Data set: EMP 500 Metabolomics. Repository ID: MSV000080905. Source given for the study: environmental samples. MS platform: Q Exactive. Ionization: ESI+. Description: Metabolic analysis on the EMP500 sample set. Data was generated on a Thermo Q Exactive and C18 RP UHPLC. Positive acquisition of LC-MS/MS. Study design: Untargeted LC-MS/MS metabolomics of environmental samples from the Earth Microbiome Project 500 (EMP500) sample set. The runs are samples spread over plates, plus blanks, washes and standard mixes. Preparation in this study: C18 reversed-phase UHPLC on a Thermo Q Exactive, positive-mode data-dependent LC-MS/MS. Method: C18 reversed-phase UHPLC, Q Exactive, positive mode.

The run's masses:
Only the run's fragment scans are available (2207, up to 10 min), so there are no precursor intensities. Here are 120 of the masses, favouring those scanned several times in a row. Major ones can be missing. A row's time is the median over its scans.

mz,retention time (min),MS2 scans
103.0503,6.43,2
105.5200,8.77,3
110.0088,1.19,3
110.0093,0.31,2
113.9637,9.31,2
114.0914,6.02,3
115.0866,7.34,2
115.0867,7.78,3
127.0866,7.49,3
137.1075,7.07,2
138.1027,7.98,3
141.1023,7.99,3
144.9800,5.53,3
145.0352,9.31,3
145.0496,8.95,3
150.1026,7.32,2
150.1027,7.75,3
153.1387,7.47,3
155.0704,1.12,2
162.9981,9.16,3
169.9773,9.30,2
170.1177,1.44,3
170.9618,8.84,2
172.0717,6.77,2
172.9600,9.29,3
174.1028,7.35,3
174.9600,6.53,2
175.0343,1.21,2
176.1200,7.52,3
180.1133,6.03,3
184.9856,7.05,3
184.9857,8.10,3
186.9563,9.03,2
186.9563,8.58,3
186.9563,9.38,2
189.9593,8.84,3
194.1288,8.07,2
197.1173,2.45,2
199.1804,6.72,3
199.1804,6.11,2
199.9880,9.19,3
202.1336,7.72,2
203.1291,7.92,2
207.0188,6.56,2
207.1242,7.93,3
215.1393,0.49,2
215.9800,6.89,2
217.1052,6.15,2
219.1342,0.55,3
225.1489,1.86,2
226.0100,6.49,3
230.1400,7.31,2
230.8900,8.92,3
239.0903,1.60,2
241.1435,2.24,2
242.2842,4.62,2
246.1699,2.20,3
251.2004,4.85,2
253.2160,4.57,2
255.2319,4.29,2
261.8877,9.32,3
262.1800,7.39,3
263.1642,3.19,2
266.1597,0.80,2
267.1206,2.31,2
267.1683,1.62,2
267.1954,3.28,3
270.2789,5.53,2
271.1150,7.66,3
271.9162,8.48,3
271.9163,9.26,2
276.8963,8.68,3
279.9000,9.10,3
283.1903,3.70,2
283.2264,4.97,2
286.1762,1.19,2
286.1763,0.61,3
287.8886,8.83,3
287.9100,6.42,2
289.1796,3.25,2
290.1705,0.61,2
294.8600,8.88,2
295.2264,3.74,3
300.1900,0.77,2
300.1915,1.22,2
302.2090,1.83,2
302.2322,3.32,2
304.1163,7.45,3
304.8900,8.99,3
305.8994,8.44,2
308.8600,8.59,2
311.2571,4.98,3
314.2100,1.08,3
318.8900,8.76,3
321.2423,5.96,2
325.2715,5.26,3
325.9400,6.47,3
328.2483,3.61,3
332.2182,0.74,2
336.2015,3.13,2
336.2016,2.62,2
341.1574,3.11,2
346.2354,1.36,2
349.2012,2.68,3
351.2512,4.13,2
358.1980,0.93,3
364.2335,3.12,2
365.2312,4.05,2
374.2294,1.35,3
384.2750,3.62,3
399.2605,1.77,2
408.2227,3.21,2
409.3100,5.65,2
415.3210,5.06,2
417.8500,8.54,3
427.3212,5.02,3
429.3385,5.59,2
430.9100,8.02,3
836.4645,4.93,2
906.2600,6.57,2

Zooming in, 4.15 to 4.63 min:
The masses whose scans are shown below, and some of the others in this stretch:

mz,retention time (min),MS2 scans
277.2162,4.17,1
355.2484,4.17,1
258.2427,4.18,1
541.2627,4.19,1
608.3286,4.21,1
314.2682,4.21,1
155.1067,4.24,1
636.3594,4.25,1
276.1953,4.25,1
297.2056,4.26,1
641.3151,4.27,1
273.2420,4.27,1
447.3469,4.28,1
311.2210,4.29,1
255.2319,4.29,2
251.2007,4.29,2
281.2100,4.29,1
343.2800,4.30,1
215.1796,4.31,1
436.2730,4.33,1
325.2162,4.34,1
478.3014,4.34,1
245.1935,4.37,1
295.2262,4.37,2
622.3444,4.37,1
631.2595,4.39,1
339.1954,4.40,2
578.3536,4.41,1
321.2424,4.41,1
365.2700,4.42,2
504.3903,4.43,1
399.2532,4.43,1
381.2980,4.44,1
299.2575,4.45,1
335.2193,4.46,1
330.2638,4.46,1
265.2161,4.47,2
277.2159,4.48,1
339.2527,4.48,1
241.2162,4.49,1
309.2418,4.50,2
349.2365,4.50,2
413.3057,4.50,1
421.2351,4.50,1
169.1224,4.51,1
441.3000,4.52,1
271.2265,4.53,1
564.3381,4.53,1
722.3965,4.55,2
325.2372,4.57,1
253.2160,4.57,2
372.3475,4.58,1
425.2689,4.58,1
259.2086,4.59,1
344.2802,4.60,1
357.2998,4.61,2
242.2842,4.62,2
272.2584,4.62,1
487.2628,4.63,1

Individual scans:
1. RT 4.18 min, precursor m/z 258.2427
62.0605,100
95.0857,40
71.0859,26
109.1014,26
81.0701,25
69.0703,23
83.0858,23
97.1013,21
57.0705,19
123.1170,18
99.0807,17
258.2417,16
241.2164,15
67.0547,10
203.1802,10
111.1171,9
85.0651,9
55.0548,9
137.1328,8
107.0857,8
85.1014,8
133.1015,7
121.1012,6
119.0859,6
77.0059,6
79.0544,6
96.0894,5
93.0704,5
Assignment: Level 3: NAE 13:0 | C15H31NO2 | [M+H]+. Branching and the place of the chain on the backbone are not determined.
Peak formulas, by exact mass:
- m/z 55.0548 C4H7+
- m/z 57.0705 C4H9+
- m/z 62.0605 C2H8NO+
- m/z 67.0547 C5H7+
- m/z 69.0703 C5H9+
- m/z 71.0859 C5H11+
- m/z 79.0544 C6H7+
- m/z 81.0701 C6H9+
- m/z 83.0858 C6H11+
- m/z 85.0651 C5H9O+
- m/z 85.1014 C6H13+
- m/z 93.0704 C7H9+
- m/z 95.0857 C7H11+
- m/z 97.1013 C7H13+
- m/z 99.0807 C6H11O+
- m/z 107.0857 C8H11+
- m/z 109.1014 C8H13+
- m/z 111.1171 C8H15+
- m/z 119.0859 C9H11+
- m/z 123.1170 C9H15+
- m/z 133.1015 C10H13+
- m/z 137.1328 C10H17+
- m/z 241.2164 C15H29O2+ loss of NH3
- m/z 258.2417 C15H32NO2+ precursor

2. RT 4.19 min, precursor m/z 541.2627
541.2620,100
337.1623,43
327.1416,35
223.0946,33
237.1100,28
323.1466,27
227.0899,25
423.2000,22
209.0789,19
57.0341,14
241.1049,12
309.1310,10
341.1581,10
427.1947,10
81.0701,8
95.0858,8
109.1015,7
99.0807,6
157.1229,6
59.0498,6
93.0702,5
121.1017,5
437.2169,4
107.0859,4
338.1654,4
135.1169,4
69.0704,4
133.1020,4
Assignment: C25H42NaO11+; most likely C25H42O11 as [M+Na]+. No structure assigned.
Peak formulas, by exact mass:
- m/z 57.0341 C3H5O+
- m/z 59.0498 C3H7O+
- m/z 69.0704 C5H9+
- m/z 81.0701 C6H9+
- m/z 93.0702 C7H9+
- m/z 95.0858 C7H11+
- m/z 99.0807 C6H11O+
- m/z 107.0859 C8H11+
- m/z 109.1015 C8H13+
- m/z 133.1020 C10H13+
- m/z 135.1169 C10H15+
- m/z 157.1229 C9H17O2+
- m/z 209.0789 C9H14NaO4+
- m/z 223.0946 C10H16NaO4+
- m/z 227.0899 C9H16NaO5+
- m/z 237.1100 C11H18NaO4+
- m/z 241.1049 C10H18NaO5+
- m/z 309.1310 C14H22NaO6+
- m/z 323.1466 C15H24NaO6+
- m/z 327.1416 C14H24NaO7+
- m/z 337.1623 C16H26NaO6+
- m/z 541.2620 C25H42NaO11+ precursor

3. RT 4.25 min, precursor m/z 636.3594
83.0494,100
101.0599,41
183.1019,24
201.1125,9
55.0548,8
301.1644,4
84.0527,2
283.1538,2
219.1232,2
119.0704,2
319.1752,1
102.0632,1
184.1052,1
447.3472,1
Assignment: C30H54NO13+; most likely C30H50O13 as [M+NH4]+. No structure assigned.
Peak formulas, by exact mass:
- m/z 55.0548 C4H7+
- m/z 83.0494 C5H7O+
- m/z 101.0599 C5H9O2+
- m/z 183.1019 C10H15O3+
- m/z 201.1125 C10H17O4+

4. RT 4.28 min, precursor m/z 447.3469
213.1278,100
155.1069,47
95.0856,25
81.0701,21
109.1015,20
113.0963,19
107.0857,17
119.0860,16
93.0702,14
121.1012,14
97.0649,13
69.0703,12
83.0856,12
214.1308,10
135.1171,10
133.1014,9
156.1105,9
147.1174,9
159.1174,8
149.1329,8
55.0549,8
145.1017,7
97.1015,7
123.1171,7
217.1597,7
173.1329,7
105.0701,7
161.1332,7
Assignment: The ion is C28H47O4+. This scan alone may not settle the call.
Peak formulas, by exact mass:
- m/z 55.0549 C4H7+
- m/z 69.0703 C5H9+
- m/z 81.0701 C6H9+
- m/z 83.0856 C6H11+
- m/z 93.0702 C7H9+
- m/z 95.0856 C7H11+
- m/z 97.0649 C6H9O+
- m/z 97.1015 C7H13+
- m/z 105.0701 C8H9+
- m/z 107.0857 C8H11+
- m/z 109.1015 C8H13+
- m/z 113.0963 C7H13O+
- m/z 119.0860 C9H11+
- m/z 123.1171 C9H15+
- m/z 133.1014 C10H13+
- m/z 135.1171 C10H15+
- m/z 145.1017 C11H13+
- m/z 147.1174 C11H15+
- m/z 149.1329 C11H17+
- m/z 155.1069 C9H15O2+
- m/z 159.1174 C12H15+
- m/z 161.1332 C12H17+
- m/z 173.1329 C13H17+
- m/z 213.1278 C15H17O+
- m/z 217.1597 C15H21O+

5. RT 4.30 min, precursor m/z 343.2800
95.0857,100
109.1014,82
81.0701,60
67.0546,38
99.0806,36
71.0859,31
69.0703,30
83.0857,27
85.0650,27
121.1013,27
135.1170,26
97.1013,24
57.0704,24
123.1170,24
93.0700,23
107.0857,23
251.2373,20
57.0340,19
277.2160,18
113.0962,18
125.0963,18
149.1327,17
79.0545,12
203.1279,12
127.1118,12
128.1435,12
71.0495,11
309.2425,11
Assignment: Low-mass fragments fit 135.1170 C10H15+, 128.1435 C8H18N+, 123.1170 C9H15+, 109.1014 C8H13+, 107.0857 C8H11+, 97.1013 C7H13+, 95.0857 C7H11+, 93.0700 C7H9+, 83.0857 C6H11+, 81.0701 C6H9+, 79.0545 C6H7+, 71.0859 C5H11+, 71.0495 C4H7O+, 69.0703 C5H9+, 67.0546 C5H7+, 57.0704 C4H9+, 57.0340 C3H5O+. Formula: undetermined. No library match.

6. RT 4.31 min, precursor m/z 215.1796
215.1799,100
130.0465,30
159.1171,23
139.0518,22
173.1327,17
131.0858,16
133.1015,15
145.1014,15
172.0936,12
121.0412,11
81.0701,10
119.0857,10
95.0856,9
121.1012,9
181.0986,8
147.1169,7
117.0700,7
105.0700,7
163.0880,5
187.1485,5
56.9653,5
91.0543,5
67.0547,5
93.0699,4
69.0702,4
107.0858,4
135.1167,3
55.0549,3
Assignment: The ion is C16H23+.
Peak formulas, by exact mass:
- m/z 55.0549 C4H7+
- m/z 67.0547 C5H7+
- m/z 69.0702 C5H9+
- m/z 81.0701 C6H9+
- m/z 91.0543 C7H7+
- m/z 93.0699 C7H9+
- m/z 95.0856 C7H11+
- m/z 105.0700 C8H9+
- m/z 107.0858 C8H11+
- m/z 117.0700 C9H9+ loss of C7H14
- m/z 119.0857 C9H11+ loss of C7H12
- m/z 131.0858 C10H11+ loss of C6H12
- m/z 133.1015 C10H13+ loss of C6H10
- m/z 135.1167 C10H15+ loss of C6H8
- m/z 145.1014 C11H13+ loss of C5H10
- m/z 147.1169 C11H15+ loss of C5H8
- m/z 159.1171 C12H15+ loss of C4H8
- m/z 173.1327 C13H17+ loss of C3H6
- m/z 187.1485 C14H19+ loss of C2H4
- m/z 215.1799 C16H23+ precursor

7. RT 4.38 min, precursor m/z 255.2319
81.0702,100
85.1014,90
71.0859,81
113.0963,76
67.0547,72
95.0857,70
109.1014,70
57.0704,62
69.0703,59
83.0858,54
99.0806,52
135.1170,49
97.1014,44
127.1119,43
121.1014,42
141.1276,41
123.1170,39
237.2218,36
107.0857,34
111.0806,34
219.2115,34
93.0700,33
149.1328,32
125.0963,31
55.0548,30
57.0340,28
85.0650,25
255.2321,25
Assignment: C16H31O2+; most likely C16H30O2 as [M+H]+. No structure assigned. Class: Fatty Acyls.
Peak formulas, by exact mass:
- m/z 55.0548 C4H7+
- m/z 57.0340 C3H5O+
- m/z 57.0704 C4H9+
- m/z 67.0547 C5H7+
- m/z 69.0703 C5H9+
- m/z 71.0859 C5H11+
- m/z 81.0702 C6H9+
- m/z 83.0858 C6H11+
- m/z 85.0650 C5H9O+
- m/z 85.1014 C6H13+
- m/z 93.0700 C7H9+
- m/z 95.0857 C7H11+
- m/z 97.1014 C7H13+
- m/z 99.0806 C6H11O+
- m/z 107.0857 C8H11+
- m/z 109.1014 C8H13+
- m/z 111.0806 C7H11O+
- m/z 113.0963 C7H13O+
- m/z 123.1170 C9H15+
- m/z 125.0963 C8H13O+
- m/z 127.1119 C8H15O+
- m/z 135.1170 C10H15+
- m/z 141.1276 C9H17O+
- m/z 219.2115 C16H27+ loss of 2 H2O
- m/z 237.2218 C16H29O+ loss of H2O
- m/z 255.2321 C16H31O2+ precursor

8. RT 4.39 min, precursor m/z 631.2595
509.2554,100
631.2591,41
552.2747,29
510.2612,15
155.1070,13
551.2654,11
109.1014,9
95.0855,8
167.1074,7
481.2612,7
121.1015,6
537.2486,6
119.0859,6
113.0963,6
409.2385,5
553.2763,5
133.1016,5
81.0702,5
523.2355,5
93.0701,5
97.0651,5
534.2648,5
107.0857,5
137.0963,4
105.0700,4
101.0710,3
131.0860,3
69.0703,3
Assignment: Low-mass fragments fit 133.1016 C10H13+, 119.0859 C9H11+, 109.1014 C8H13+, 95.0855 C7H11+, 81.0702 C6H9+. Formula: undetermined. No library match.

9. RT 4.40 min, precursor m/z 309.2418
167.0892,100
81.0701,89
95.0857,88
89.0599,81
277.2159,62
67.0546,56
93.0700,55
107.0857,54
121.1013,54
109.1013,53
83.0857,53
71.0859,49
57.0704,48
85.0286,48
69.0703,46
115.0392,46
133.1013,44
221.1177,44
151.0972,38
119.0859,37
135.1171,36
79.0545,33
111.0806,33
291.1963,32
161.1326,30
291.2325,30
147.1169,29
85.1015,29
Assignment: The ion is C19H33O3+.
Peak formulas, by exact mass:
- m/z 57.0704 C4H9+
- m/z 67.0546 C5H7+
- m/z 69.0703 C5H9+
- m/z 71.0859 C5H11+
- m/z 79.0545 C6H7+
- m/z 81.0701 C6H9+
- m/z 83.0857 C6H11+
- m/z 85.0286 C4H5O2+
- m/z 85.1015 C6H13+
- m/z 93.0700 C7H9+
- m/z 95.0857 C7H11+
- m/z 107.0857 C8H11+
- m/z 109.1013 C8H13+
- m/z 111.0806 C7H11O+
- m/z 115.0392 C5H7O3+
- m/z 119.0859 C9H11+
- m/z 133.1013 C10H13+
- m/z 135.1171 C10H15+
- m/z 147.1169 C11H15+
- m/z 161.1326 C12H17+
- m/z 277.2159 C18H29O2+ loss of CH4O
- m/z 291.2325 C19H31O2+ loss of H2O

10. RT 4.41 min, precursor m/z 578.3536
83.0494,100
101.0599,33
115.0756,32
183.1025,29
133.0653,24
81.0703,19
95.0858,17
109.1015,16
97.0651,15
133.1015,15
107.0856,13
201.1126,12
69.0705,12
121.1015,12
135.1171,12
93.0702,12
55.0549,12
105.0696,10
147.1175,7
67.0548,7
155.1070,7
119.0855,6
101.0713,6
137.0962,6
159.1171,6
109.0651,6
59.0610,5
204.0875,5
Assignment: Best ion formula, uncertain: C28H52NO11+.
Peak formulas, by exact mass:
- m/z 55.0549 C4H7+
- m/z 67.0548 C5H7+
- m/z 69.0705 C5H9+
- m/z 81.0703 C6H9+
- m/z 83.0494 C5H7O+
- m/z 93.0702 C7H9+
- m/z 95.0858 C7H11+
- m/z 97.0651 C6H9O+
- m/z 101.0599 C5H9O2+
- m/z 105.0696 C8H9+
- m/z 107.0856 C8H11+
- m/z 109.0651 C7H9O+
- m/z 109.1015 C8H13+
- m/z 115.0756 C6H11O2+
- m/z 119.0855 C9H11+
- m/z 133.0653 C9H9O+
- m/z 133.1015 C10H13+
- m/z 135.1171 C10H15+
- m/z 137.0962 C9H13O+
- m/z 147.1175 C11H15+
- m/z 155.1070 C9H15O2+
- m/z 159.1171 C12H15+
- m/z 183.1025 C10H15O3+
- m/z 201.1126 C10H17O4+
- m/z 204.0875 C8H14NO5+

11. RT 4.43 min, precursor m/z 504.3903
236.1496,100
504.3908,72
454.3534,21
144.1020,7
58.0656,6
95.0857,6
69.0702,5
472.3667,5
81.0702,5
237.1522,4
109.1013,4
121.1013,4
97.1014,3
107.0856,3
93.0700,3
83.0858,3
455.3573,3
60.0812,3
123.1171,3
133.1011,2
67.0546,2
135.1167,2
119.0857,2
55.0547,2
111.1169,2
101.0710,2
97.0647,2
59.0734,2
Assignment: Formula candidates: C27H54NO7+, score 0.71. If C27H54NO7+: assigned ions: 472.3667 C26H50NO6+, 454.3534 C26H48NO5+, 236.1496 C10H22NO5+, 95.0857 C7H11+, 81.0702 C6H9+, 69.0702 C5H9+. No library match.

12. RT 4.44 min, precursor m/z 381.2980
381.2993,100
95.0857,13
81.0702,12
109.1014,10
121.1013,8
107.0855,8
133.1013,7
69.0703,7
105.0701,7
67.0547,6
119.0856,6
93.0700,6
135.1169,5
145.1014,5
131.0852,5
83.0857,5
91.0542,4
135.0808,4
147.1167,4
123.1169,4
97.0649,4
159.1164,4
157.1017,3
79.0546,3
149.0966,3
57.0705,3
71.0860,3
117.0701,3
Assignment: Tentatively the lipid MG 20:3 (C23H40O4, [M+H]+).
Peak formulas, by exact mass:
- m/z 57.0705 C4H9+
- m/z 67.0547 C5H7+
- m/z 69.0703 C5H9+
- m/z 71.0860 C5H11+
- m/z 79.0546 C6H7+
- m/z 81.0702 C6H9+
- m/z 83.0857 C6H11+
- m/z 91.0542 C7H7+
- m/z 93.0700 C7H9+
- m/z 95.0857 C7H11+
- m/z 97.0649 C6H9O+
- m/z 105.0701 C8H9+
- m/z 107.0855 C8H11+
- m/z 109.1014 C8H13+
- m/z 117.0701 C9H9+
- m/z 119.0856 C9H11+
- m/z 123.1169 C9H15+
- m/z 131.0852 C10H11+
- m/z 133.1013 C10H13+
- m/z 135.0808 C9H11O+
- m/z 135.1169 C10H15+
- m/z 145.1014 C11H13+
- m/z 147.1167 C11H15+
- m/z 149.0966 C10H13O+
- m/z 157.1017 C12H13+
- m/z 159.1164 C12H15+
- m/z 381.2993 C23H41O4+ precursor

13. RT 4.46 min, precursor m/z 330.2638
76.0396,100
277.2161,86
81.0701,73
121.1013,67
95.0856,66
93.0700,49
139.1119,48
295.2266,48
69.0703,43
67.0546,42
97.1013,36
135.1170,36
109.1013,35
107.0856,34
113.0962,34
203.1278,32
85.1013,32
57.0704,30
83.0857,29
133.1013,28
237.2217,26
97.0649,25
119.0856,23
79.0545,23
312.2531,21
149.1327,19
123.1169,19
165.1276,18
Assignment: C18H36NO4+; most likely C18H35NO4 as [M+H]+. No structure assigned.
Peak formulas, by exact mass:
- m/z 57.0704 C4H9+
- m/z 67.0546 C5H7+
- m/z 69.0703 C5H9+
- m/z 76.0396 C2H6NO2+
- m/z 79.0545 C6H7+
- m/z 81.0701 C6H9+
- m/z 83.0857 C6H11+
- m/z 85.1013 C6H13+
- m/z 93.0700 C7H9+
- m/z 95.0856 C7H11+
- m/z 97.0649 C6H9O+
- m/z 97.1013 C7H13+
- m/z 107.0856 C8H11+
- m/z 109.1013 C8H13+
- m/z 113.0962 C7H13O+
- m/z 119.0856 C9H11+
- m/z 123.1169 C9H15+
- m/z 133.1013 C10H13+
- m/z 135.1170 C10H15+
- m/z 139.1119 C9H15O+
- m/z 149.1327 C11H17+
- m/z 165.1276 C11H17O+
- m/z 203.1278 C10H19O4+
- m/z 237.2217 C16H29O+ loss of C2H7NO3
- m/z 277.2161 C18H29O2+ loss of 2 H2O + NH3
- m/z 295.2266 C18H31O3+ loss of H2O + NH3
- m/z 312.2531 C18H34NO3+ loss of H2O
Structure candidates for C18H35NO4 [M+H]+, most likely first:
- CCCCCCC(O)CCCCCCCCC(=O)NCC(=O)O (in silico) (5%)
- O=C(O)CNC(=O)CCCCCCCCCCCCCCCO (in silico) (3%)
- CCCCCCCCC(O)CCCCCCC(=O)NCC(=O)O (in silico) (3%)
- other (89%)

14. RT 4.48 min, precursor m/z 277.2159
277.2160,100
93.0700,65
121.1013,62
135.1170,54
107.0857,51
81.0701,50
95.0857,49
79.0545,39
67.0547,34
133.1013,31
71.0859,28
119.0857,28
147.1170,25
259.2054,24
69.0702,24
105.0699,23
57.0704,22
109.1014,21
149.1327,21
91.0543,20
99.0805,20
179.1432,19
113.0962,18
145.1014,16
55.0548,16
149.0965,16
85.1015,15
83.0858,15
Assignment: The ion is C18H29O2+.
Peak formulas, by exact mass:
- m/z 55.0548 C4H7+
- m/z 57.0704 C4H9+
- m/z 67.0547 C5H7+
- m/z 69.0702 C5H9+
- m/z 71.0859 C5H11+
- m/z 79.0545 C6H7+
- m/z 81.0701 C6H9+
- m/z 83.0858 C6H11+
- m/z 85.1015 C6H13+
- m/z 91.0543 C7H7+
- m/z 93.0700 C7H9+
- m/z 95.0857 C7H11+
- m/z 99.0805 C6H11O+
- m/z 105.0699 C8H9+
- m/z 107.0857 C8H11+
- m/z 109.1014 C8H13+
- m/z 113.0962 C7H13O+
- m/z 119.0857 C9H11+
- m/z 133.1013 C10H13+
- m/z 135.1170 C10H15+
- m/z 145.1014 C11H13+
- m/z 147.1170 C11H15+
- m/z 149.0965 C10H13O+
- m/z 149.1327 C11H17+
- m/z 179.1432 C12H19O+ loss of C6H10O
- m/z 259.2054 C18H27O+ loss of H2O
- m/z 277.2160 C18H29O2+ precursor

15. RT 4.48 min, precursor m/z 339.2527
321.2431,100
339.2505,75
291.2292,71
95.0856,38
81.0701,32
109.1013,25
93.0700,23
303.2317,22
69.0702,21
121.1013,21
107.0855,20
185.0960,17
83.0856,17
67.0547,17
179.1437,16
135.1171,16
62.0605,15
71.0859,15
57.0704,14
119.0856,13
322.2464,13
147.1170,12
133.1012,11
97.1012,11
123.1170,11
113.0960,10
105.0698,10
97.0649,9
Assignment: Neutral losses: H2O to 321.2431, 2 H2O to 303.2317. Low-mass fragments fit 147.1170 C11H15+, 135.1171 C10H15+, 133.1012 C10H13+, 123.1170 C9H15+, 119.0856 C9H11+, 109.1013 C8H13+, 107.0855 C8H11+, 105.0698 C8H9+, 97.1012 C7H13+, 95.0856 C7H11+, 93.0700 C7H9+, 83.0856 C6H11+, 81.0701 C6H9+, 71.0859 C5H11+, 69.0702 C5H9+, 67.0547 C5H7+, 62.0605 C2H8NO+, 57.0704 C4H9+. Formula: undetermined. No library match.

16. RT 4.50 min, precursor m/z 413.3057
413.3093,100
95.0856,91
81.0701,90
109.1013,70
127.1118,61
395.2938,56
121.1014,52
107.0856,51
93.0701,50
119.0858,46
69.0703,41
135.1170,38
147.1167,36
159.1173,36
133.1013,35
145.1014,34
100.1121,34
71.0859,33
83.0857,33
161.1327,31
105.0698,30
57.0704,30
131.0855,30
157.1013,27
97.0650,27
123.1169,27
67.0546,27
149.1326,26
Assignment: Neutral losses: H2O to 395.2938. Low-mass fragments fit 161.1327 C12H17+, 159.1173 C12H15+, 157.1013 C12H13+, 149.1326 C11H17+, 147.1167 C11H15+, 145.1014 C11H13+, 135.1170 C10H15+, 133.1013 C10H13+, 131.0855 C10H11+, 123.1169 C9H15+, 119.0858 C9H11+, 109.1013 C8H13+, 107.0856 C8H11+, 105.0698 C8H9+, 100.1121 C6H14N+, 95.0856 C7H11+, 93.0701 C7H9+, 83.0857 C6H11+, 81.0701 C6H9+, 71.0859 C5H11+, 69.0703 C5H9+, 67.0546 C5H7+, 57.0704 C4H9+. Formula: undetermined. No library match.

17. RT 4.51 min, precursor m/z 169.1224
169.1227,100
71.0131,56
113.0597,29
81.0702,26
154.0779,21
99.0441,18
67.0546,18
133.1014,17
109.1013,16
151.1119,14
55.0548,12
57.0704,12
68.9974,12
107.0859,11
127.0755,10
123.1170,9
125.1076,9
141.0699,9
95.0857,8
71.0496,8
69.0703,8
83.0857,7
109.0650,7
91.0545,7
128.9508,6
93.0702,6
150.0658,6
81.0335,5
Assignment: The ion is C10H17O2+.
Peak formulas, by exact mass:
- m/z 55.0548 C4H7+
- m/z 57.0704 C4H9+
- m/z 67.0546 C5H7+
- m/z 68.9974 C3HO2+
- m/z 69.0703 C5H9+
- m/z 71.0131 C3H3O2+ loss of C7H14
- m/z 71.0496 C4H7O+ loss of C6H10O
- m/z 81.0335 C5H5O+ loss of C5H12O
- m/z 81.0702 C6H9+ loss of C4H8O2
- m/z 83.0857 C6H11+ loss of C4H6O2
- m/z 91.0545 C7H7+
- m/z 93.0702 C7H9+ loss of C3H8O2
- m/z 95.0857 C7H11+ loss of C3H6O2
- m/z 99.0441 C5H7O2+ loss of C5H10
- m/z 107.0859 C8H11+ loss of C2H6O2
- m/z 109.0650 C7H9O+ loss of C3H8O
- m/z 109.1013 C8H13+ loss of C2H4O2
- m/z 113.0597 C6H9O2+ loss of C4H8
- m/z 123.1170 C9H15+ loss of CH2O2
- m/z 127.0755 C7H11O2+ loss of C3H6
- m/z 133.1014 C10H13+ loss of 2 H2O
- m/z 151.1119 C10H15O+ loss of H2O
- m/z 169.1227 C10H17O2+ precursor

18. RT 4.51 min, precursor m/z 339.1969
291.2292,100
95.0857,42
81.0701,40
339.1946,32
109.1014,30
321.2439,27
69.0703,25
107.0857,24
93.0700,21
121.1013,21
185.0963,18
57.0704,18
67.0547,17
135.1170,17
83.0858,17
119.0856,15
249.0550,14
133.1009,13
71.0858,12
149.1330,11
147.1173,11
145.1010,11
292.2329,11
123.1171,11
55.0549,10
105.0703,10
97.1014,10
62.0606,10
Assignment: Low-mass fragments fit 149.1330 C11H17+, 147.1173 C11H15+, 145.1010 C11H13+, 135.1170 C10H15+, 133.1009 C10H13+, 123.1171 C9H15+, 119.0856 C9H11+, 109.1014 C8H13+, 107.0857 C8H11+, 105.0703 C8H9+, 97.1014 C7H13+, 95.0857 C7H11+, 93.0700 C7H9+, 83.0858 C6H11+, 81.0701 C6H9+, 71.0858 C5H11+, 69.0703 C5H9+, 67.0547 C5H7+, 62.0606 C2H8NO+, 57.0704 C4H9+, 55.0549 C4H7+. Formula: undetermined. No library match.

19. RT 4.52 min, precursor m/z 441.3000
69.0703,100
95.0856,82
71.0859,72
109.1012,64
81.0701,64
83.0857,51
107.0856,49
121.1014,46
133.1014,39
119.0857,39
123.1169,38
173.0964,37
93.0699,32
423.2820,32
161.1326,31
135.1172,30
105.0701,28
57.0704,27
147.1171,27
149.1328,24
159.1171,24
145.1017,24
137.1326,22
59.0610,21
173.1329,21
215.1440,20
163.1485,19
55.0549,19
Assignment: The ion is C28H41O4+.
Peak formulas, by exact mass:
- m/z 55.0549 C4H7+
- m/z 57.0704 C4H9+
- m/z 69.0703 C5H9+
- m/z 71.0859 C5H11+
- m/z 81.0701 C6H9+
- m/z 83.0857 C6H11+
- m/z 93.0699 C7H9+
- m/z 95.0856 C7H11+
- m/z 105.0701 C8H9+
- m/z 107.0856 C8H11+
- m/z 109.1012 C8H13+
- m/z 119.0857 C9H11+
- m/z 123.1169 C9H15+
- m/z 133.1014 C10H13+
- m/z 135.1172 C10H15+
- m/z 137.1326 C10H17+
- m/z 145.1017 C11H13+
- m/z 147.1171 C11H15+
- m/z 149.1328 C11H17+
- m/z 159.1171 C12H15+
- m/z 161.1326 C12H17+
- m/z 163.1485 C12H19+
- m/z 173.0964 C12H13O+
- m/z 173.1329 C13H17+
- m/z 215.1440 C15H19O+

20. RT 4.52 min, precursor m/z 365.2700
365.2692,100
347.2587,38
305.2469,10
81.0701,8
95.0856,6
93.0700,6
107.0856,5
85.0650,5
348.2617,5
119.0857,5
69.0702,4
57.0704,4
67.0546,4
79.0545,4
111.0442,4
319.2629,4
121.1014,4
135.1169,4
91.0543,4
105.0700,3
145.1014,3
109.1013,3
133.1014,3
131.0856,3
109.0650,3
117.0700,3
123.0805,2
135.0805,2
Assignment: C22H37O4+; most likely C22H36O4 as [M+H]+. No structure assigned.
Peak formulas, by exact mass:
- m/z 57.0704 C4H9+
- m/z 67.0546 C5H7+
- m/z 69.0702 C5H9+
- m/z 79.0545 C6H7+
- m/z 81.0701 C6H9+
- m/z 85.0650 C5H9O+
- m/z 91.0543 C7H7+
- m/z 93.0700 C7H9+
- m/z 95.0856 C7H11+
- m/z 105.0700 C8H9+
- m/z 107.0856 C8H11+
- m/z 109.0650 C7H9O+
- m/z 109.1013 C8H13+
- m/z 111.0442 C6H7O2+
- m/z 117.0700 C9H9+
- m/z 119.0857 C9H11+
- m/z 123.0805 C8H11O+
- m/z 131.0856 C10H11+
- m/z 133.1014 C10H13+
- m/z 135.0805 C9H11O+
- m/z 135.1169 C10H15+
- m/z 145.1014 C11H13+
- m/z 305.2469 C20H33O2+ loss of C2H4O2
- m/z 319.2629 C21H35O2+ loss of CH2O2
- m/z 347.2587 C22H35O3+ loss of H2O
- m/z 365.2692 C22H37O4+ precursor

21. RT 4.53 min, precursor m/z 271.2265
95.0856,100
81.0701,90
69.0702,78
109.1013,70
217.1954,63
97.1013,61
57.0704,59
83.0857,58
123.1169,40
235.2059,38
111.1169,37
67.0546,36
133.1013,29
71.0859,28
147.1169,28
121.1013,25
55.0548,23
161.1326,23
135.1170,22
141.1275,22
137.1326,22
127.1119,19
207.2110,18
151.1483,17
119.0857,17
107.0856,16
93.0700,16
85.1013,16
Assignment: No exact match. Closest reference: Neodihydroprotolichesterinic acid, CC1C(=O)OC(CCCCCCCCCC(C)(C)C)C1C(=O)O ([M+H]+ 327.2530), shifted by -56.0262 (-C3H4O). That gives C16H30O3 ([M+H]+). Treat the relationship as a lead only.
Peak formulas, by exact mass:
- m/z 55.0548 C4H7+
- m/z 57.0704 C4H9+
- m/z 67.0546 C5H7+
- m/z 69.0702 C5H9+
- m/z 71.0859 C5H11+
- m/z 81.0701 C6H9+
- m/z 83.0857 C6H11+
- m/z 93.0700 C7H9+
- m/z 95.0856 C7H11+
- m/z 97.1013 C7H13+
- m/z 107.0856 C8H11+
- m/z 109.1013 C8H13+
- m/z 111.1169 C8H15+
- m/z 119.0857 C9H11+
- m/z 123.1169 C9H15+
- m/z 133.1013 C10H13+
- m/z 135.1170 C10H15+
- m/z 137.1326 C10H17+
- m/z 147.1169 C11H15+
- m/z 151.1483 C11H19+
- m/z 207.2110 C15H27+ loss of CH2O2 + H2O
- m/z 217.1954 C16H25+ loss of 3 H2O
- m/z 235.2059 C16H27O+ loss of 2 H2O

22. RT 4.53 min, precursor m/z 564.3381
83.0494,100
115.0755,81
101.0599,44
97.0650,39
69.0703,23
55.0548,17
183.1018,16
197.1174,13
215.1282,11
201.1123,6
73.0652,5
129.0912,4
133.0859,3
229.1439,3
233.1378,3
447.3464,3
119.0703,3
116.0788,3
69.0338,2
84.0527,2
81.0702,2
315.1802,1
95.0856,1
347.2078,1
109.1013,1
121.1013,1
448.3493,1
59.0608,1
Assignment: C27H50NO11+; most likely C27H46O11 as [M+NH4]+. No structure assigned. Class: Carboxylic acids and derivatives.
Peak formulas, by exact mass:
- m/z 55.0548 C4H7+
- m/z 69.0703 C5H9+
- m/z 73.0652 C4H9O+
- m/z 83.0494 C5H7O+
- m/z 97.0650 C6H9O+
- m/z 101.0599 C5H9O2+
- m/z 115.0755 C6H11O2+
- m/z 129.0912 C7H13O2+
- m/z 183.1018 C10H15O3+
- m/z 197.1174 C11H17O3+
- m/z 201.1123 C10H17O4+
- m/z 215.1282 C11H19O4+

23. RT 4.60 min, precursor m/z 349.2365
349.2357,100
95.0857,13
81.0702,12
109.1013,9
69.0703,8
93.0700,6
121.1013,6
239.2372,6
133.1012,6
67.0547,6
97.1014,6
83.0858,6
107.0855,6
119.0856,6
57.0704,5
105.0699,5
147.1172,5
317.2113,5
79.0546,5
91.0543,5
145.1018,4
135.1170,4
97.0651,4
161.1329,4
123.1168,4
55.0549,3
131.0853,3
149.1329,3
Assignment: C19H34NaO4+; most likely C19H34O4 as [M+Na]+. No structure assigned.
Peak formulas, by exact mass:
- m/z 55.0549 C4H7+
- m/z 57.0704 C4H9+
- m/z 67.0547 C5H7+
- m/z 69.0703 C5H9+
- m/z 79.0546 C6H7+
- m/z 81.0702 C6H9+
- m/z 83.0858 C6H11+
- m/z 91.0543 C7H7+
- m/z 93.0700 C7H9+
- m/z 95.0857 C7H11+
- m/z 97.0651 C6H9O+
- m/z 97.1014 C7H13+
- m/z 105.0699 C8H9+
- m/z 107.0855 C8H11+
- m/z 109.1013 C8H13+
- m/z 119.0856 C9H11+
- m/z 123.1168 C9H15+
- m/z 131.0853 C10H11+
- m/z 133.1012 C10H13+
- m/z 135.1170 C10H15+
- m/z 145.1018 C11H13+
- m/z 147.1172 C11H15+
- m/z 149.1329 C11H17+
- m/z 161.1329 C12H17+
- m/z 239.2372 C16H31O+
- m/z 317.2113 C18H30NaO3+ loss of CH4O
- m/z 349.2357 C19H34NaO4+ precursor

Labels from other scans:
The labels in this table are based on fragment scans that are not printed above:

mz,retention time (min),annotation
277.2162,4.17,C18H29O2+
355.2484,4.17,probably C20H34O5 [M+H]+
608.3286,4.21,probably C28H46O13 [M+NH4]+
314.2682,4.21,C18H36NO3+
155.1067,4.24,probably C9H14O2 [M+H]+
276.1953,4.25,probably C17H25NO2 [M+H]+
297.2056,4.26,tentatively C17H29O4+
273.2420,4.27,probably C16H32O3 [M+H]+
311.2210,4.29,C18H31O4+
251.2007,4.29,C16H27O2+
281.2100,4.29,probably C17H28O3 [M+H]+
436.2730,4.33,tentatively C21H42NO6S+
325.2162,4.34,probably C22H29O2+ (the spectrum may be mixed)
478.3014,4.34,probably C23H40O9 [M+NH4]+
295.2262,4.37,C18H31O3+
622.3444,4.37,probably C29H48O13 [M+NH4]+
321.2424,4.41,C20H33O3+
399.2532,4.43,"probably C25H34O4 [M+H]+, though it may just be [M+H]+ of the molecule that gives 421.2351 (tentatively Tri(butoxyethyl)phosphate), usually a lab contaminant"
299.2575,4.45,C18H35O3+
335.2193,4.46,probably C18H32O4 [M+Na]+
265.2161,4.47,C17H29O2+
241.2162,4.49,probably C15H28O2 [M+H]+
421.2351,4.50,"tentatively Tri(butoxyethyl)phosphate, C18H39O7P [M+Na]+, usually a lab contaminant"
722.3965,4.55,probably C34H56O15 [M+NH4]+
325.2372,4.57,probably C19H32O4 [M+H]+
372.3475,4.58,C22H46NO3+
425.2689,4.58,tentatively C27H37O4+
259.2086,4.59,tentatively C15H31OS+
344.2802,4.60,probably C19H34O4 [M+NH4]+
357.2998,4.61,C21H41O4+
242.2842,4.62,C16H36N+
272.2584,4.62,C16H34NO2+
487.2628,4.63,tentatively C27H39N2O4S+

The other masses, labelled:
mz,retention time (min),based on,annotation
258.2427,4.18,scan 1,"NAE 13:0, C15H31NO2 [M+H]+"
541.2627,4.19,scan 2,probably C25H42O11 [M+Na]+
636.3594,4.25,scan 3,probably C30H50O13 [M+NH4]+
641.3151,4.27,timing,probably [M+Na]+ of the molecule that gives 636.3594 (C30H50O13)
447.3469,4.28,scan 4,probably C28H47O4+
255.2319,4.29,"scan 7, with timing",probably [M+H-H2O]+ of the molecule that gives 273.2420 (C16H32O3)
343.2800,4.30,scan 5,unknown
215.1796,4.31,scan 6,C16H23+
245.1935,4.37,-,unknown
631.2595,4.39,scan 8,unknown
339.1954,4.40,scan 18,unknown
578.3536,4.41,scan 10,tentatively C28H52NO11+
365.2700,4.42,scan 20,probably C22H36O4 [M+H]+
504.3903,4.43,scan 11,unknown
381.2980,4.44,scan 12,"tentatively MG 20:3, C23H40O4 [M+H]+"
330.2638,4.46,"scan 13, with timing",probably [M+NH4]+ of the molecule that gives 335.2193 (C18H32O4)
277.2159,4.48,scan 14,C18H29O2+
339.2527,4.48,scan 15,unknown
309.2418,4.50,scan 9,C19H33O3+
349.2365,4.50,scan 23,probably C19H34O4 [M+Na]+
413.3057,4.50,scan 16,unknown
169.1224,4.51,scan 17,C10H17O2+
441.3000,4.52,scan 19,C28H41O4+
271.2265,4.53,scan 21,probably C16H30O3 [M+H]+
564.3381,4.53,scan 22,probably C27H46O11 [M+NH4]+
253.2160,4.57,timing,probably [M+H-H2O]+ of the molecule that gives 271.2265 (C16H30O3)

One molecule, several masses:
- At 4.25 min, 2 masses probably come from one molecule, C30H50O13: 636.3594 [M+NH4]+ and 641.3151 [M+Na]+.
- At 4.27 min, 2 masses probably come from one molecule, C16H32O3: 273.2420 [M+H]+ and 255.2319 [M+H-H2O]+.
- At 4.46 min, 2 masses probably come from one molecule, C18H32O4: 335.2193 [M+Na]+ and 330.2638 [M+NH4]+.
- At 4.53 min, 2 masses probably come from one molecule, C16H30O3: 271.2265 [M+H]+ and 253.2160 [M+H-H2O]+.